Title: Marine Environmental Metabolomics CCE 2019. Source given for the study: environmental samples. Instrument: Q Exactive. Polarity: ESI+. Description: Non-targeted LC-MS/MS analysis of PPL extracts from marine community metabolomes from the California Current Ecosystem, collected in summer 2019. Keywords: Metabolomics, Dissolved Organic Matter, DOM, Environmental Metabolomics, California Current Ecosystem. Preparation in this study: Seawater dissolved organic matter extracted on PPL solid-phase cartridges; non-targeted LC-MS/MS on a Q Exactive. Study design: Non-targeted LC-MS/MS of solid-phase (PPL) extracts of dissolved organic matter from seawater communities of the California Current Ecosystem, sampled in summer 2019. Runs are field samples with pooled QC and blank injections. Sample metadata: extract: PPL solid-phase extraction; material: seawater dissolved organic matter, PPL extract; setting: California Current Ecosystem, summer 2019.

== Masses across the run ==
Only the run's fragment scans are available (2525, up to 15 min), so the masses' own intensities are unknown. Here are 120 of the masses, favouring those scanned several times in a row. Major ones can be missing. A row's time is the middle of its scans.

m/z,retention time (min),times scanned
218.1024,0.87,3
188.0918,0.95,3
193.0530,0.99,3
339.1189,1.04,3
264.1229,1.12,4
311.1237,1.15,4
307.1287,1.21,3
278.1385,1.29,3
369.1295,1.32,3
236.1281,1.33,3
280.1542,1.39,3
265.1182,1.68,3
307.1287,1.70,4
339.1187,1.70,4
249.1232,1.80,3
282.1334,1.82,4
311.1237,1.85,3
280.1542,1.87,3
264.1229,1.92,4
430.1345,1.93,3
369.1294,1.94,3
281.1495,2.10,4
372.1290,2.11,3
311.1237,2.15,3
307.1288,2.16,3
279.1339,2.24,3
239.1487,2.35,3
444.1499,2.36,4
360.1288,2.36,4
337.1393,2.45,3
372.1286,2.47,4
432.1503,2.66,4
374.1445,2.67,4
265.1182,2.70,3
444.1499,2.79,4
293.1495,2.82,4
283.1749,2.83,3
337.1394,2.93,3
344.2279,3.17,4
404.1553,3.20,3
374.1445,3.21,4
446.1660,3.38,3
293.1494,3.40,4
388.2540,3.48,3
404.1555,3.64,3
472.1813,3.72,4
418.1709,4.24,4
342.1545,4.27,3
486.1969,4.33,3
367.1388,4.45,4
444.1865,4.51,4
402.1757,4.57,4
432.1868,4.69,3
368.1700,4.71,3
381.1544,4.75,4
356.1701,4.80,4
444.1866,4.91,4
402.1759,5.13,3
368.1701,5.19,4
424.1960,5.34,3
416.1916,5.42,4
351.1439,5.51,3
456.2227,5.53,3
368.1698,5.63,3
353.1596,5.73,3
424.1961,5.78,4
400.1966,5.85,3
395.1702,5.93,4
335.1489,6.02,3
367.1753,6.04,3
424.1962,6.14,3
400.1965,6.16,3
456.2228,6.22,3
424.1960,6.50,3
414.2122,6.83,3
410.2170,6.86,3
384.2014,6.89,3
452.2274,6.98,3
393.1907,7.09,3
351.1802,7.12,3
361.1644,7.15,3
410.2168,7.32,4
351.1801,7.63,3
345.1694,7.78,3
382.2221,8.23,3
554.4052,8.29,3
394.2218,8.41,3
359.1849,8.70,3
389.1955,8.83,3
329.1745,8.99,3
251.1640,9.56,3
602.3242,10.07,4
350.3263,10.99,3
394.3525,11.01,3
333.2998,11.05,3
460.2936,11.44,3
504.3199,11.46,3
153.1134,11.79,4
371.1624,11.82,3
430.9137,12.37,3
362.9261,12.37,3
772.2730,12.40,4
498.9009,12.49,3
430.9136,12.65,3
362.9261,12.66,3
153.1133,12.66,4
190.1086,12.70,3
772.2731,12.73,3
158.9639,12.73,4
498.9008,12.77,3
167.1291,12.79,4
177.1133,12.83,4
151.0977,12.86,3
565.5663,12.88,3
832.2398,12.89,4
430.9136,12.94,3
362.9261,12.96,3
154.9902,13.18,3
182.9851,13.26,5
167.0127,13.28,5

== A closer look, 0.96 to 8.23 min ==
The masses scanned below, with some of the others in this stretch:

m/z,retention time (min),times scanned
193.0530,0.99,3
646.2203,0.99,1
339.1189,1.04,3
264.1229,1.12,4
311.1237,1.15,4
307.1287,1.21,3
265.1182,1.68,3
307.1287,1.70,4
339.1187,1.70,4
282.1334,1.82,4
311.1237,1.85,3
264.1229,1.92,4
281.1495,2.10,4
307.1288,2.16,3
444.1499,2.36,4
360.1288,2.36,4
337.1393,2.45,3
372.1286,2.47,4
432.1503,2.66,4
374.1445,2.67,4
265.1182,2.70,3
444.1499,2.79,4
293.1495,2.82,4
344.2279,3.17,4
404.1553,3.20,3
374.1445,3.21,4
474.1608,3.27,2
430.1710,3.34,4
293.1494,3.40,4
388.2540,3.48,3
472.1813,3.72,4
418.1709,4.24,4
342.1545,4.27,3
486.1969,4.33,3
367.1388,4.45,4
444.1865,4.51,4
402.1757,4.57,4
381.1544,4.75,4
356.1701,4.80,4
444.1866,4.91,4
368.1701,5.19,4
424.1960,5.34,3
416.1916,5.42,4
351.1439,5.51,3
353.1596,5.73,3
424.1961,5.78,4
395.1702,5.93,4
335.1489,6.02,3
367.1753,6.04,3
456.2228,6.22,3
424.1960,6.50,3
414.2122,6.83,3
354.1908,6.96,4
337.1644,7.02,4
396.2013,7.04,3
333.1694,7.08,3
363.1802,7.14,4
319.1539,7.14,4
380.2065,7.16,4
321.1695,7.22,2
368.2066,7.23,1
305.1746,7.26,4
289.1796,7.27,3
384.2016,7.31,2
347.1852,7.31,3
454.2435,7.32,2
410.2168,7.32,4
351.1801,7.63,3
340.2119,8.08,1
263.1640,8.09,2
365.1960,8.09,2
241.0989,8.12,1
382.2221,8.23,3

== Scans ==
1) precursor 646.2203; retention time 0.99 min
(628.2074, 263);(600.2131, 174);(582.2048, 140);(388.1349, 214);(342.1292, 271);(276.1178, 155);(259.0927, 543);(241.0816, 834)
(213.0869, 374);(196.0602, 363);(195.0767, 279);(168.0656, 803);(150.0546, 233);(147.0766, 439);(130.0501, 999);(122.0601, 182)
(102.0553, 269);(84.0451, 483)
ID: C25H36N5O15+; most likely C25H35N5O15 as [M+H]+. No structure assigned. (p = 0.95). Likely class: Carboxylic acids and derivatives.
Peak formulas, by exact mass:
- 582.2048 C24H32N5O12+ (loss of CH2O2 + H2O)
- 259.0927 C10H15N2O6+
- 213.0869 C9H13N2O4+
- 196.0602 C9H10NO4+
- 195.0767 C9H11N2O3+
- 168.0656 C8H10NO3+
- 150.0546 C8H8NO2+
- 147.0766 C5H11N2O3+
- 130.0501 C5H8NO3+
- 122.0601 C7H8NO+
- 102.0553 C4H8NO2+
- 84.0451 C4H6NO+

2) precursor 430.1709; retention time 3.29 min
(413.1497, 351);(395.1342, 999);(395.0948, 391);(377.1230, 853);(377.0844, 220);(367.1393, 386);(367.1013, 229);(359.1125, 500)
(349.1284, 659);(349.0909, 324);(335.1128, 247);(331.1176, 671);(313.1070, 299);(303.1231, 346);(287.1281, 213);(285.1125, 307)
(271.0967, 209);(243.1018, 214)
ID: C19H28NO10+; most likely C19H24O10 as [M+NH4]+. No structure assigned.

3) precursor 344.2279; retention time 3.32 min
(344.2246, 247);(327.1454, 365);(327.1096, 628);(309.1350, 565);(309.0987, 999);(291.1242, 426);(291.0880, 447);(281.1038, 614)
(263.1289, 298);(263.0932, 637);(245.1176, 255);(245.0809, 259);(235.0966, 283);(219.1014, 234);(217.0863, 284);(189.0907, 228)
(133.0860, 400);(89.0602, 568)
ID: Composition C14H34NO8+; not identified further. A better scan would help confirm this. Some main peaks are unassigned, so the spectrum may be mixed.

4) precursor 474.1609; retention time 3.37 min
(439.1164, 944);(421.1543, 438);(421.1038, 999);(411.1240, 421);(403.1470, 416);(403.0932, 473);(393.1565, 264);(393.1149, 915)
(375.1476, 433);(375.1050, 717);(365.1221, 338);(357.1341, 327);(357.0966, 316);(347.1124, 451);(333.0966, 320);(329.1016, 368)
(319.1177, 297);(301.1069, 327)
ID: C20H28NO12+; most likely C20H24O12 as [M+NH4]+. No structure assigned.

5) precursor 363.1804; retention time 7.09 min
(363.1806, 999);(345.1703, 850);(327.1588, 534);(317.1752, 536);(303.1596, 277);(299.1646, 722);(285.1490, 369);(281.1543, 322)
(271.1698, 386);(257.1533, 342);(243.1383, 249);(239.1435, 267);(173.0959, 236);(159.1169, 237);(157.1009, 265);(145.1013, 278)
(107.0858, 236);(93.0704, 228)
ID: Composition C20H27O6+; not identified further. (p = 1.00).
Peak formulas, by exact mass:
- 363.1806 C20H27O6+ precursor
- 345.1703 C20H25O5+ (loss of H2O)
- 317.1752 C19H25O4+ (loss of CH2O2)
- 303.1596 C18H23O4+ (loss of C2H4O2)
- 299.1646 C19H23O3+ (loss of CH2O2 + H2O)
- 285.1490 C18H21O3+ (loss of C2H6O3)
- 281.1543 C19H21O2+
- 271.1698 C18H23O2+ (loss of C2H4O4)
- 243.1383 C16H19O2+ (loss of C4H8O4)
- 239.1435 C17H19O+ (loss of C3H8O5)
- 159.1169 C12H15+
- 107.0858 C8H11+
- 93.0704 C7H9+

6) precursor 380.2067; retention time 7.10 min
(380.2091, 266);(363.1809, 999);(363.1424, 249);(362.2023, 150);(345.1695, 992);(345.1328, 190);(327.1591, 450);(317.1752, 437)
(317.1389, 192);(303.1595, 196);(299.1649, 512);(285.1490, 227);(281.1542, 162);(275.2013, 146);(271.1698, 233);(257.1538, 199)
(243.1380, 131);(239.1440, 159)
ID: C20H30NO6+; most likely C20H26O6 as [M+NH4]+. No structure assigned. (p = 0.97).
Peak formulas, by exact mass:
- 380.2091 C20H30NO6+ precursor
- 363.1809 C20H27O6+ (loss of NH3)
- 327.1591 C20H23O4+ (loss of 2 H2O + NH3)
- 317.1752 C19H25O4+ (loss of CH5NO2)
- 317.1389 C18H21O5+
- 303.1595 C18H23O4+ (loss of C2H7NO2)
- 299.1649 C19H23O3+
- 285.1490 C18H21O3+
- 281.1542 C19H21O2+
- 275.2013 C18H27O2+ (loss of C2H3NO4)
- 271.1698 C18H23O2+ (loss of C2H7NO4)
- 257.1538 C17H21O2+ (loss of C3H9NO4)
- 243.1380 C16H19O2+ (loss of C4H11NO4)
- 239.1440 C17H19O+

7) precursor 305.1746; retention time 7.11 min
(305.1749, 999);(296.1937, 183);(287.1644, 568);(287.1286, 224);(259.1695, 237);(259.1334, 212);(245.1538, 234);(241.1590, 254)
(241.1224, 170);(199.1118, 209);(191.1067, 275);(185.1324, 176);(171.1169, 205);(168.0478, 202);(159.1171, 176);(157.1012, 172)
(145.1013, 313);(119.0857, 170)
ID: Composition C18H25O4+; not identified further. (p = 1.00).
Peak formulas, by exact mass:
- 305.1749 C18H25O4+ precursor
- 287.1644 C18H23O3+ (loss of H2O)
- 259.1695 C17H23O2+ (loss of CH2O2)
- 259.1334 C16H19O3+ (loss of C2H6O)
- 245.1538 C16H21O2+ (loss of C2H4O2)
- 241.1590 C17H21O+ (loss of CH2O2 + H2O)
- 241.1224 C16H17O2+
- 199.1118 C14H15O+ (loss of C4H10O3)
- 191.1067 C12H15O2+ (loss of C6H10O2)
- 185.1324 C14H17+ (loss of C4H8O4)
- 171.1169 C13H15+ (loss of C5H10O4)
- 159.1171 C12H15+ (loss of C6H10O4)
- 119.0857 C9H11+ (loss of C9H14O4)

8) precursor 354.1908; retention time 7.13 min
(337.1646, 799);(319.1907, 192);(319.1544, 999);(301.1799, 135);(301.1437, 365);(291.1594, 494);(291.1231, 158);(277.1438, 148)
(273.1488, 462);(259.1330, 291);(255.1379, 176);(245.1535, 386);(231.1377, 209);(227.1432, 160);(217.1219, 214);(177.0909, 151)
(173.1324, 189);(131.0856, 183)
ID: C18H28NO6+; most likely C18H24O6 as [M+NH4]+. No structure assigned. (p = 0.98).
Peak formulas, by exact mass:
- 337.1646 C18H25O6+ (loss of NH3)
- 319.1544 C18H23O5+ (loss of H2O + NH3)
- 301.1437 C18H21O4+ (loss of 2 H2O + NH3)
- 291.1594 C17H23O4+ (loss of CH5NO2)
- 291.1231 C16H19O5+
- 277.1438 C16H21O4+ (loss of C2H7NO2)
- 273.1488 C17H21O3+
- 259.1330 C16H19O3+
- 255.1379 C17H19O2+
- 245.1535 C16H21O2+ (loss of C2H7NO4)
- 231.1377 C15H19O2+ (loss of C3H9NO4)
- 227.1432 C16H19O+
- 177.0909 C11H13O2+ (loss of C7H15NO4)
- 173.1324 C13H17+ (loss of C5H11NO6)
- 131.0856 C10H11+

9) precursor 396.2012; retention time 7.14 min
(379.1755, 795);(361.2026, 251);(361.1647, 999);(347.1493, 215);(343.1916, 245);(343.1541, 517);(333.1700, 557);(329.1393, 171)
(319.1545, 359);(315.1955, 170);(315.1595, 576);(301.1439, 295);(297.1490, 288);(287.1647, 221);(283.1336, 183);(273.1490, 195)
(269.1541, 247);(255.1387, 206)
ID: C20H30NO7+; most likely C20H26O7 as [M+NH4]+. No structure assigned. (p = 0.97).
Peak formulas, by exact mass:
- 379.1755 C20H27O7+ (loss of NH3)
- 361.1647 C20H25O6+ (loss of H2O + NH3)
- 347.1493 C19H23O6+
- 343.1541 C20H23O5+ (loss of 2 H2O + NH3)
- 333.1700 C19H25O5+ (loss of CH5NO2)
- 329.1393 C19H21O5+
- 319.1545 C18H23O5+ (loss of C2H7NO2)
- 315.1595 C19H23O4+
- 301.1439 C18H21O4+
- 297.1490 C19H21O3+
- 287.1647 C18H23O3+ (loss of C2H7NO4)
- 283.1336 C18H19O3+
- 273.1490 C17H21O3+ (loss of C3H9NO4)
- 269.1541 C18H21O2+
- 255.1387 C17H19O2+

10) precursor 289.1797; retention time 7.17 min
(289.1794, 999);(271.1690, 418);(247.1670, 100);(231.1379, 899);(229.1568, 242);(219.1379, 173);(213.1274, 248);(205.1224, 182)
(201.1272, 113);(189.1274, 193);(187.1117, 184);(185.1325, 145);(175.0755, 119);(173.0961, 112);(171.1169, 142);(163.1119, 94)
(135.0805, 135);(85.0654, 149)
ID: Composition C18H25O3+; not identified further. (p = 1.00).
Peak formulas, by exact mass:
- 289.1794 C18H25O3+ precursor
- 231.1379 C15H19O2+ (loss of C3H6O)
- 219.1379 C14H19O2+ (loss of C4H6O)
- 213.1274 C15H17O+ (loss of C3H8O2)
- 205.1224 C13H17O2+ (loss of C5H8O)
- 201.1272 C14H17O+ (loss of C4H8O2)
- 189.1274 C13H17O+ (loss of C5H8O2)
- 187.1117 C13H15O+ (loss of C5H10O2)
- 185.1325 C14H17+ (loss of C4H8O3)
- 175.0755 C11H11O2+ (loss of C7H14O)
- 171.1169 C13H15+ (loss of C5H10O3)
- 163.1119 C11H15O+ (loss of C7H10O2)
- 135.0805 C9H11O+ (loss of C9H14O2)
- 85.0654 C5H9O+

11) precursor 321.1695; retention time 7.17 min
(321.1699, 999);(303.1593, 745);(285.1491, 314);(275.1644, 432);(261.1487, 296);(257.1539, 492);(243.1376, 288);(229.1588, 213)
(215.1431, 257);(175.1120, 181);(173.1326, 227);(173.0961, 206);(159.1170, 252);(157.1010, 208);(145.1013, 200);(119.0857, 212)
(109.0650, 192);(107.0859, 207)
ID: C18H25O5+; most likely C18H24O5 as [M+H]+. No structure assigned. (p = 0.91).
Peak formulas, by exact mass:
- 321.1699 C18H25O5+ precursor
- 303.1593 C18H23O4+ (loss of H2O)
- 285.1491 C18H21O3+ (loss of 2 H2O)
- 275.1644 C17H23O3+ (loss of CH2O2)
- 261.1487 C16H21O3+ (loss of C2H4O2)
- 257.1539 C17H21O2+ (loss of CH2O2 + H2O)
- 229.1588 C16H21O+ (loss of C2H4O4)
- 215.1431 C15H19O+ (loss of C3H6O4)
- 175.1120 C12H15O+ (loss of C6H10O4)
- 173.1326 C13H17+ (loss of C5H8O5)
- 159.1170 C12H15+ (loss of C6H10O5)
- 119.0857 C9H11+
- 109.0650 C7H9O+
- 107.0859 C8H11+

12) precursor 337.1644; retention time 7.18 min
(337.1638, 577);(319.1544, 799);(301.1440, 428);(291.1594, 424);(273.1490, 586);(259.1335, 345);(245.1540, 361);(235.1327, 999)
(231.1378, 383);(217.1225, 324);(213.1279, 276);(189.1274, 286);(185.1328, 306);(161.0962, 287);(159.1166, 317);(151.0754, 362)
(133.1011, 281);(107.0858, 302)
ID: Composition C18H25O6+; not identified further. (p = 1.00).
Peak formulas, by exact mass:
- 337.1638 C18H25O6+ precursor
- 319.1544 C18H23O5+ (loss of H2O)
- 301.1440 C18H21O4+ (loss of 2 H2O)
- 291.1594 C17H23O4+ (loss of CH2O2)
- 273.1490 C17H21O3+ (loss of CH2O2 + H2O)
- 259.1335 C16H19O3+ (loss of C2H6O3)
- 245.1540 C16H21O2+ (loss of C2H4O4)
- 235.1327 C14H19O3+ (loss of C4H6O3)
- 231.1378 C15H19O2+ (loss of C3H6O4)
- 217.1225 C14H17O2+ (loss of C4H8O4)
- 213.1279 C15H17O+ (loss of C3H8O5)
- 189.1274 C13H17O+ (loss of C5H8O5)
- 185.1328 C14H17+ (loss of C4H8O6)
- 161.0962 C11H13O+ (loss of C7H12O5)
- 159.1166 C12H15+ (loss of C6H10O6)
- 151.0754 C9H11O2+ (loss of C9H14O4)
- 107.0858 C8H11+

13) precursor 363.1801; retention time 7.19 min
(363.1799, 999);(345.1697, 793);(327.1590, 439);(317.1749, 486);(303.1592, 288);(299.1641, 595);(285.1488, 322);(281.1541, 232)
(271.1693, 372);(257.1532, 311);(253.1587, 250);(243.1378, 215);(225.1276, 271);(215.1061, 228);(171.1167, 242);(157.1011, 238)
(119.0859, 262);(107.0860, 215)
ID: C20H27O6+; most likely C20H26O6 as [M+H]+. No structure assigned. (p = 0.93).
Peak formulas, by exact mass:
- 363.1799 C20H27O6+ precursor
- 345.1697 C20H25O5+ (loss of H2O)
- 317.1749 C19H25O4+ (loss of CH2O2)
- 303.1592 C18H23O4+ (loss of C2H4O2)
- 285.1488 C18H21O3+ (loss of C2H6O3)
- 281.1541 C19H21O2+
- 271.1693 C18H23O2+ (loss of C2H4O4)
- 253.1587 C18H21O+ (loss of C2H6O5)
- 243.1378 C16H19O2+ (loss of C4H8O4)
- 225.1276 C16H17O+ (loss of C4H10O5)
- 171.1167 C13H15+ (loss of C7H12O6)
- 119.0859 C9H11+
- 107.0860 C8H11+

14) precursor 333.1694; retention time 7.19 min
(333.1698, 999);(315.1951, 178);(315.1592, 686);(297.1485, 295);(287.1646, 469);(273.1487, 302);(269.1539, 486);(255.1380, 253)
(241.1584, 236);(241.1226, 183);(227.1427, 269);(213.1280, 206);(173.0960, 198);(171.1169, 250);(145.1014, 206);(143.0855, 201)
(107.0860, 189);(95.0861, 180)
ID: Composition C19H25O5+; not identified further. (p = 1.00).
Peak formulas, by exact mass:
- 333.1698 C19H25O5+ precursor
- 315.1592 C19H23O4+ (loss of H2O)
- 297.1485 C19H21O3+ (loss of 2 H2O)
- 287.1646 C18H23O3+ (loss of CH2O2)
- 273.1487 C17H21O3+ (loss of C2H4O2)
- 269.1539 C18H21O2+ (loss of CH2O2 + H2O)
- 255.1380 C17H19O2+ (loss of C2H6O3)
- 241.1226 C16H17O2+ (loss of C3H8O3)
- 213.1280 C15H17O+ (loss of C4H8O4)
- 171.1169 C13H15+ (loss of C6H10O5)
- 143.0855 C11H11+ (loss of C8H14O5)
- 107.0860 C8H11+
- 95.0861 C7H11+

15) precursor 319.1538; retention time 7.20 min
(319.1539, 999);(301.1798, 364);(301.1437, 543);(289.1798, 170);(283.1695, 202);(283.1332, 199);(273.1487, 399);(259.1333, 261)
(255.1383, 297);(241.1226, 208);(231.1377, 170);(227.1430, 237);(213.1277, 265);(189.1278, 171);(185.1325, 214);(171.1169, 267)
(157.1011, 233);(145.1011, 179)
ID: Composition C18H23O5+; not identified further. Possibly formed in the source. (p = 1.00).
Peak formulas, by exact mass:
- 319.1539 C18H23O5+ precursor
- 301.1437 C18H21O4+ (loss of H2O)
- 283.1332 C18H19O3+ (loss of 2 H2O)
- 273.1487 C17H21O3+ (loss of CH2O2)
- 259.1333 C16H19O3+ (loss of C2H4O2)
- 255.1383 C17H19O2+ (loss of CH2O2 + H2O)
- 241.1226 C16H17O2+ (loss of C2H6O3)
- 231.1377 C15H19O2+ (loss of C3H4O3)
- 227.1430 C16H19O+ (loss of C2H4O4)
- 213.1277 C15H17O+ (loss of C3H6O4)
- 189.1278 C13H17O+ (loss of C5H6O4)
- 185.1325 C14H17+ (loss of C4H6O5)
- 171.1169 C13H15+ (loss of C5H8O5)

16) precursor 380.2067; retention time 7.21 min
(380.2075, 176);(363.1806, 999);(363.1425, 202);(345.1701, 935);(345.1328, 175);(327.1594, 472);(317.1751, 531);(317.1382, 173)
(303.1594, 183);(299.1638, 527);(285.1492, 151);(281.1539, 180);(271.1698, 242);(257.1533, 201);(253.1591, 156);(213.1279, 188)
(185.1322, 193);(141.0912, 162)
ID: C20H30NO6+; most likely C20H26O6 as [M+NH4]+. No structure assigned. (p = 0.98).
Peak formulas, by exact mass:
- 380.2075 C20H30NO6+ precursor
- 363.1806 C20H27O6+ (loss of NH3)
- 345.1701 C20H25O5+ (loss of H2O + NH3)
- 327.1594 C20H23O4+ (loss of 2 H2O + NH3)
- 317.1751 C19H25O4+ (loss of CH5NO2)
- 303.1594 C18H23O4+ (loss of C2H7NO2)
- 285.1492 C18H21O3+
- 281.1539 C19H21O2+
- 271.1698 C18H23O2+ (loss of C2H7NO4)
- 253.1591 C18H21O+
- 213.1279 C15H17O+ (loss of C5H13NO5)
- 185.1322 C14H17+ (loss of C6H13NO6)
- 141.0912 C8H13O2+

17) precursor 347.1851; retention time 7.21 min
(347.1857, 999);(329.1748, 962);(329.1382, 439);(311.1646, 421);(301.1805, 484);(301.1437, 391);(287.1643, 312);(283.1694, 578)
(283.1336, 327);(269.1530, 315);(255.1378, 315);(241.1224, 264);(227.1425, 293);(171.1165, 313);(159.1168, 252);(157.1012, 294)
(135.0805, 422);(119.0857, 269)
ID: Composition C20H27O5+; not identified further. (p = 1.00).
Peak formulas, by exact mass:
- 347.1857 C20H27O5+ precursor
- 329.1748 C20H25O4+ (loss of H2O)
- 311.1646 C20H23O3+ (loss of 2 H2O)
- 301.1805 C19H25O3+ (loss of CH2O2)
- 301.1437 C18H21O4+ (loss of C2H6O)
- 287.1643 C18H23O3+ (loss of C2H4O2)
- 283.1694 C19H23O2+ (loss of CH2O2 + H2O)
- 283.1336 C18H19O3+
- 255.1378 C17H19O2+ (loss of C3H8O3)
- 241.1224 C16H17O2+ (loss of C4H10O3)
- 171.1165 C13H15+ (loss of C7H12O5)
- 159.1168 C12H15+ (loss of C8H12O5)
- 135.0805 C9H11O+
- 119.0857 C9H11+

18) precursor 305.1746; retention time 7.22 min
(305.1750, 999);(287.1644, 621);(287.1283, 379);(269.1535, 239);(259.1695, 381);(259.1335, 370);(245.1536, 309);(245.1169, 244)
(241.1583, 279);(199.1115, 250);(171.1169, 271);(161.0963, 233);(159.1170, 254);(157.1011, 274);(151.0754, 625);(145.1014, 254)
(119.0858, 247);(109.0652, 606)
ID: Composition C18H25O4+; not identified further. (p = 1.00).
Peak formulas, by exact mass:
- 305.1750 C18H25O4+ precursor
- 287.1644 C18H23O3+ (loss of H2O)
- 269.1535 C18H21O2+ (loss of 2 H2O)
- 259.1695 C17H23O2+ (loss of CH2O2)
- 259.1335 C16H19O3+ (loss of C2H6O)
- 245.1536 C16H21O2+ (loss of C2H4O2)
- 199.1115 C14H15O+ (loss of C4H10O3)
- 171.1169 C13H15+ (loss of C5H10O4)
- 161.0963 C11H13O+ (loss of C7H12O3)
- 159.1170 C12H15+ (loss of C6H10O4)
- 151.0754 C9H11O2+ (loss of C9H14O2)
- 119.0858 C9H11+ (loss of C9H14O4)
- 109.0652 C7H9O+ (loss of C11H16O3)

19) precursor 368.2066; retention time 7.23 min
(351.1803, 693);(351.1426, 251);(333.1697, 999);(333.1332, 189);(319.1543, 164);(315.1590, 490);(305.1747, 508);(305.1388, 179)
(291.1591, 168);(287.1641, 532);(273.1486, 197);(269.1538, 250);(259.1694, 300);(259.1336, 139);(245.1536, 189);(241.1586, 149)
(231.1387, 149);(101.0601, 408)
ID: C19H30NO6+; most likely C19H26O6 as [M+NH4]+. No structure assigned. (p = 0.97).
Peak formulas, by exact mass:
- 351.1803 C19H27O6+ (loss of NH3)
- 333.1697 C19H25O5+ (loss of H2O + NH3)
- 319.1543 C18H23O5+
- 305.1388 C17H21O5+
- 291.1591 C17H23O4+ (loss of C2H7NO2)
- 287.1641 C18H23O3+
- 273.1486 C17H21O3+
- 269.1538 C18H21O2+
- 259.1694 C17H23O2+ (loss of C2H7NO4)
- 259.1336 C16H19O3+
- 245.1536 C16H21O2+ (loss of C3H9NO4)
- 241.1586 C17H21O+
- 231.1387 C15H19O2+ (loss of C4H11NO4)
- 101.0601 C5H9O2+

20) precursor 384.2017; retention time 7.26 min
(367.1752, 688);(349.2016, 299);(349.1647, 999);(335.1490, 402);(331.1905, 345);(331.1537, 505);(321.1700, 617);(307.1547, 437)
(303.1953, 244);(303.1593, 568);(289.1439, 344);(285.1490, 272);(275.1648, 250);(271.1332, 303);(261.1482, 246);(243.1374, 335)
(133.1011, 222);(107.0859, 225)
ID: C19H30NO7+; most likely C19H26O7 as [M+NH4]+. No structure assigned. (p = 0.99).
Peak formulas, by exact mass:
- 367.1752 C19H27O7+ (loss of NH3)
- 349.1647 C19H25O6+ (loss of H2O + NH3)
- 335.1490 C18H23O6+
- 321.1700 C18H25O5+ (loss of CH5NO2)
- 307.1547 C17H23O5+ (loss of C2H7NO2)
- 303.1593 C18H23O4+
- 289.1439 C17H21O4+
- 285.1490 C18H21O3+
- 275.1648 C17H23O3+ (loss of C2H7NO4)
- 271.1332 C17H19O3+
- 107.0859 C8H11+

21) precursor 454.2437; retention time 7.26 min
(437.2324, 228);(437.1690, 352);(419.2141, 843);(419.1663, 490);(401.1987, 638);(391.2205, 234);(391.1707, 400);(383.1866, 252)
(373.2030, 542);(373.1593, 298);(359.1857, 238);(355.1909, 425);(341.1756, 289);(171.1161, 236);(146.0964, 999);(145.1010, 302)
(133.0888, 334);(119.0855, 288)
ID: Composition C23H36NO8+; not identified further. (p = 1.00).
Peak formulas, by exact mass:
- 383.1866 C23H27O5+
- 373.2030 C22H29O5+
- 359.1857 C21H27O5+
- 355.1909 C22H27O4+
- 341.1756 C21H25O4+
- 119.0855 C9H11+

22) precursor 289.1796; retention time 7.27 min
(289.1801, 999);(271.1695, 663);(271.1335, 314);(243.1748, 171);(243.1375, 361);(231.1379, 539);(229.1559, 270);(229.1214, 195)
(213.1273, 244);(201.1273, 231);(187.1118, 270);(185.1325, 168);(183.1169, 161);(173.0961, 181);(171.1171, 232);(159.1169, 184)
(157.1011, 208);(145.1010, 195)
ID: Composition C18H25O3+; not identified further. (p = 1.00).
Peak formulas, by exact mass:
- 289.1801 C18H25O3+ precursor
- 271.1695 C18H23O2+ (loss of H2O)
- 243.1748 C17H23O+ (loss of CH2O2)
- 231.1379 C15H19O2+ (loss of C3H6O)
- 213.1273 C15H17O+ (loss of C3H8O2)
- 201.1273 C14H17O+ (loss of C4H8O2)
- 187.1118 C13H15O+ (loss of C5H10O2)
- 185.1325 C14H17+ (loss of C4H8O3)
- 183.1169 C14H15+ (loss of C4H10O3)
- 171.1171 C13H15+ (loss of C5H10O3)
- 159.1169 C12H15+ (loss of C6H10O3)

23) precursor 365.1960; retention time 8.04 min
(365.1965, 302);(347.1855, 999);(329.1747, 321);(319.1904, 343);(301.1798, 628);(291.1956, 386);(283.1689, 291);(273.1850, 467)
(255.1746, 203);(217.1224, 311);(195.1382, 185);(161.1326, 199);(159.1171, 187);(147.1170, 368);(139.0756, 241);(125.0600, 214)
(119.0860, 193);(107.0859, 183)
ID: C20H29O6+; most likely C20H28O6 as [M+H]+. No structure assigned. (p = 0.96).
Peak formulas, by exact mass:
- 365.1965 C20H29O6+ precursor
- 347.1855 C20H27O5+ (loss of H2O)
- 329.1747 C20H25O4+ (loss of 2 H2O)
- 319.1904 C19H27O4+ (loss of CH2O2)
- 301.1798 C19H25O3+ (loss of CH2O2 + H2O)
- 291.1956 C18H27O3+ (loss of C2H2O3)
- 273.1850 C18H25O2+ (loss of C2H4O4)
- 255.1746 C18H23O+ (loss of C2H6O5)
- 217.1224 C14H17O2+ (loss of C6H12O4)
- 195.1382 C12H19O2+ (loss of C8H10O4)
- 161.1326 C12H17+
- 159.1171 C12H15+
- 147.1170 C11H15+
- 139.0756 C8H11O2+
- 125.0600 C7H9O2+
- 119.0860 C9H11+
- 107.0859 C8H11+

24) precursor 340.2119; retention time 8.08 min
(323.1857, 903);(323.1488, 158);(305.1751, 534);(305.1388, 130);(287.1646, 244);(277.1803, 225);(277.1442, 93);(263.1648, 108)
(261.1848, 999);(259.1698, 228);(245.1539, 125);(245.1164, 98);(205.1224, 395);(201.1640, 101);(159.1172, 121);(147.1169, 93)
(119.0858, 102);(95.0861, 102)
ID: C18H30NO5+; most likely C18H26O5 as [M+NH4]+. No structure assigned. (p = 0.98).
Peak formulas, by exact mass:
- 323.1857 C18H27O5+ (loss of NH3)
- 305.1751 C18H25O4+ (loss of H2O + NH3)
- 287.1646 C18H23O3+ (loss of 2 H2O + NH3)
- 277.1803 C17H25O3+ (loss of CH5NO2)
- 277.1442 C16H21O4+
- 263.1648 C16H23O3+ (loss of C2H7NO2)
- 261.1848 C17H25O2+ (loss of CH5NO3)
- 259.1698 C17H23O2+
- 245.1539 C16H21O2+
- 205.1224 C13H17O2+ (loss of C5H13NO3)
- 201.1640 C15H21+ (loss of C3H9NO5)
- 159.1172 C12H15+ (loss of C6H15NO5)
- 147.1169 C11H15+ (loss of C7H15NO5)
- 119.0858 C9H11+
- 95.0861 C7H11+

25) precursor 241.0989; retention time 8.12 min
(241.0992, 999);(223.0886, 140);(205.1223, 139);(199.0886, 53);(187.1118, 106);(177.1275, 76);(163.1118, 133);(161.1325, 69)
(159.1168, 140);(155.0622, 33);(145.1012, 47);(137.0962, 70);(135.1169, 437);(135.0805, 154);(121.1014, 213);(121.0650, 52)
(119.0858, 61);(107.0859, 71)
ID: Composition C13H18ClO2+; not identified further. (p = 0.99).
Peak formulas, by exact mass:
- 241.0992 C13H18ClO2+ precursor
- 223.0886 C13H16ClO+ (loss of H2O)
- 205.1223 C13H17O2+ (loss of HCl)
- 199.0886 C11H16ClO+ (loss of C2H2O)
- 187.1118 C13H15O+
- 177.1275 C12H17O+ (loss of CHClO)
- 163.1118 C11H15O+ (loss of C2H3ClO)
- 161.1325 C12H17+ (loss of CHClO2)
- 159.1168 C12H15+ (loss of CH3ClO2)
- 155.0622 C9H12Cl+ (loss of C4H6O2)
- 137.0962 C9H13O+ (loss of C4H5ClO)
- 135.1169 C10H15+ (loss of C3H3ClO2)
- 135.0805 C9H11O+ (loss of C4H7ClO)
- 121.1014 C9H13+ (loss of C4H5ClO2)
- 121.0650 C8H9O+ (loss of C5H9ClO)
- 119.0858 C9H11+ (loss of C4H7ClO2)
- 107.0859 C8H11+ (loss of C5H7ClO2)

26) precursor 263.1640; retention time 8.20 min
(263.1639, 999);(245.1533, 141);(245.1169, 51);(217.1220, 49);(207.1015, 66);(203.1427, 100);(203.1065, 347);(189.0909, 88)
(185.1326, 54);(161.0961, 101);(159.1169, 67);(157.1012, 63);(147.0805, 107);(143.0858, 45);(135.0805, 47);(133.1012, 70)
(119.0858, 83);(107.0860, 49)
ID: Composition C16H23O3+; not identified further. (p = 1.00).
Peak formulas, by exact mass:
- 263.1639 C16H23O3+ precursor
- 207.1015 C12H15O3+ (loss of C4H8)
- 203.1427 C14H19O+ (loss of C2H4O2)
- 203.1065 C13H15O2+ (loss of C3H8O)
- 189.0909 C12H13O2+ (loss of C4H10O)
- 185.1326 C14H17+ (loss of C2H6O3)
- 161.0961 C11H13O+ (loss of C5H10O2)
- 159.1169 C12H15+ (loss of C4H8O3)
- 147.0805 C10H11O+ (loss of C6H12O2)
- 143.0858 C11H11+ (loss of C5H12O3)
- 135.0805 C9H11O+ (loss of C7H12O2)
- 119.0858 C9H11+ (loss of C7H12O3)
- 107.0860 C8H11+ (loss of C8H12O3)

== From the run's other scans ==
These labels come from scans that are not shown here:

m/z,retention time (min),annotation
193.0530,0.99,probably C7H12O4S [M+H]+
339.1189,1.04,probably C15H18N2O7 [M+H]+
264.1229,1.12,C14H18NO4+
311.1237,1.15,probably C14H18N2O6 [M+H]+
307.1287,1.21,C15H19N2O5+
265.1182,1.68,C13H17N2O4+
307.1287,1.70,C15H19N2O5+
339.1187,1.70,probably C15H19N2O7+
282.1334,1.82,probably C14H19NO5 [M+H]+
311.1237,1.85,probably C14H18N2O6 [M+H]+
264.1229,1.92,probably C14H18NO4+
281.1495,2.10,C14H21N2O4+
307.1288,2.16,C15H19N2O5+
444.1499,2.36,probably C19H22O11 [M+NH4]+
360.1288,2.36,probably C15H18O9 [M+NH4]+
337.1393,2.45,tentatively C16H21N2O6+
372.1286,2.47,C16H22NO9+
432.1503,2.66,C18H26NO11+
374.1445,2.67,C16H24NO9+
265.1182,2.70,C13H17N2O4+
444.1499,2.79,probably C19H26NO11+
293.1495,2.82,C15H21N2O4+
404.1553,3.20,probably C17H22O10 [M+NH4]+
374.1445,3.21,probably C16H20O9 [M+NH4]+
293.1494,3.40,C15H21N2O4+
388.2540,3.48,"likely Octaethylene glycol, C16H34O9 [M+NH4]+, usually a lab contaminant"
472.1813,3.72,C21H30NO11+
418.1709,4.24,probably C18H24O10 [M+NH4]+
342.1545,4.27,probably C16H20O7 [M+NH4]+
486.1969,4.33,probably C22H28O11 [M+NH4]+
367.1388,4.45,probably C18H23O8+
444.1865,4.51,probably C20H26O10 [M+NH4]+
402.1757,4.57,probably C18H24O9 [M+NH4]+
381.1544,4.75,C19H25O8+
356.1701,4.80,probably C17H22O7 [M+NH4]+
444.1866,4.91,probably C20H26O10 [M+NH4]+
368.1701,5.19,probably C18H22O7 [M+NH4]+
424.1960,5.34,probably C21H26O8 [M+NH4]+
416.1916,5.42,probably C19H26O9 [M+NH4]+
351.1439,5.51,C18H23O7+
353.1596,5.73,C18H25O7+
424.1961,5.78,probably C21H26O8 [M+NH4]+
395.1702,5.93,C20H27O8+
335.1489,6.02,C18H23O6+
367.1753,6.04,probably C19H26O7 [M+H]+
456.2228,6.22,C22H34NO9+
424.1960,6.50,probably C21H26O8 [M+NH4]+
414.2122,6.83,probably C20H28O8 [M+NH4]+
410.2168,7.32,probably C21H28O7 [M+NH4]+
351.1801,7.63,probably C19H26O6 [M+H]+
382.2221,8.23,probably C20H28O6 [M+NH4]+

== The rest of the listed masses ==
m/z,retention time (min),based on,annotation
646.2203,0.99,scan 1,probably C25H35N5O15 [M+H]+
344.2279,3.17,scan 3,"probably C14H34NO8+ (the spectrum may be mixed), in a PEG-type series, so probably a contaminant"
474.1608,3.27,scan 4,probably C20H24O12 [M+NH4]+
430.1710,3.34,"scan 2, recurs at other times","probably C19H24O10 [M+NH4]+ (perhaps background, or a peak's tail)"
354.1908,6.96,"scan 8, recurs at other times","probably C18H24O6 [M+NH4]+ (perhaps background, or a peak's tail)"
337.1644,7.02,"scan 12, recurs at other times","C18H25O6+ (perhaps background, or a peak's tail)"
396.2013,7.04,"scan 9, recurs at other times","probably C20H26O7 [M+NH4]+ (perhaps background, or a peak's tail)"
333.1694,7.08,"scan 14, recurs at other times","C19H25O5+ (perhaps background, or a peak's tail)"
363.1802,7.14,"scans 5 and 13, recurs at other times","probably C20H26O6 [M+H]+ (perhaps background, or a peak's tail)"
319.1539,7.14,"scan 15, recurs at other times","C18H23O5+ (perhaps background, or a peak's tail)"
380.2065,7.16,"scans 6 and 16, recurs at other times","probably C20H26O6 [M+NH4]+ (perhaps background, or a peak's tail)"
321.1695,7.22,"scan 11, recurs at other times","probably C18H24O5 [M+H]+ (perhaps background, or a peak's tail)"
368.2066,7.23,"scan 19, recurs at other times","probably C19H26O6 [M+NH4]+ (perhaps background, or a peak's tail)"
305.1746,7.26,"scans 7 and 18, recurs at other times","C18H25O4+ (perhaps background, or a peak's tail)"
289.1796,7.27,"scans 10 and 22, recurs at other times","C18H25O3+ (perhaps background, or a peak's tail)"
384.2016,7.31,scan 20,probably C19H26O7 [M+NH4]+
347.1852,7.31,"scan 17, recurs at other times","C20H27O5+ (perhaps background, or a peak's tail)"
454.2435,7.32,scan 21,C23H36NO8+
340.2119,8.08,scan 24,probably C18H26O5 [M+NH4]+
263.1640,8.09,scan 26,C16H23O3+
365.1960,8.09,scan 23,probably C20H28O6 [M+H]+
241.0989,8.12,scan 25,C13H18ClO2+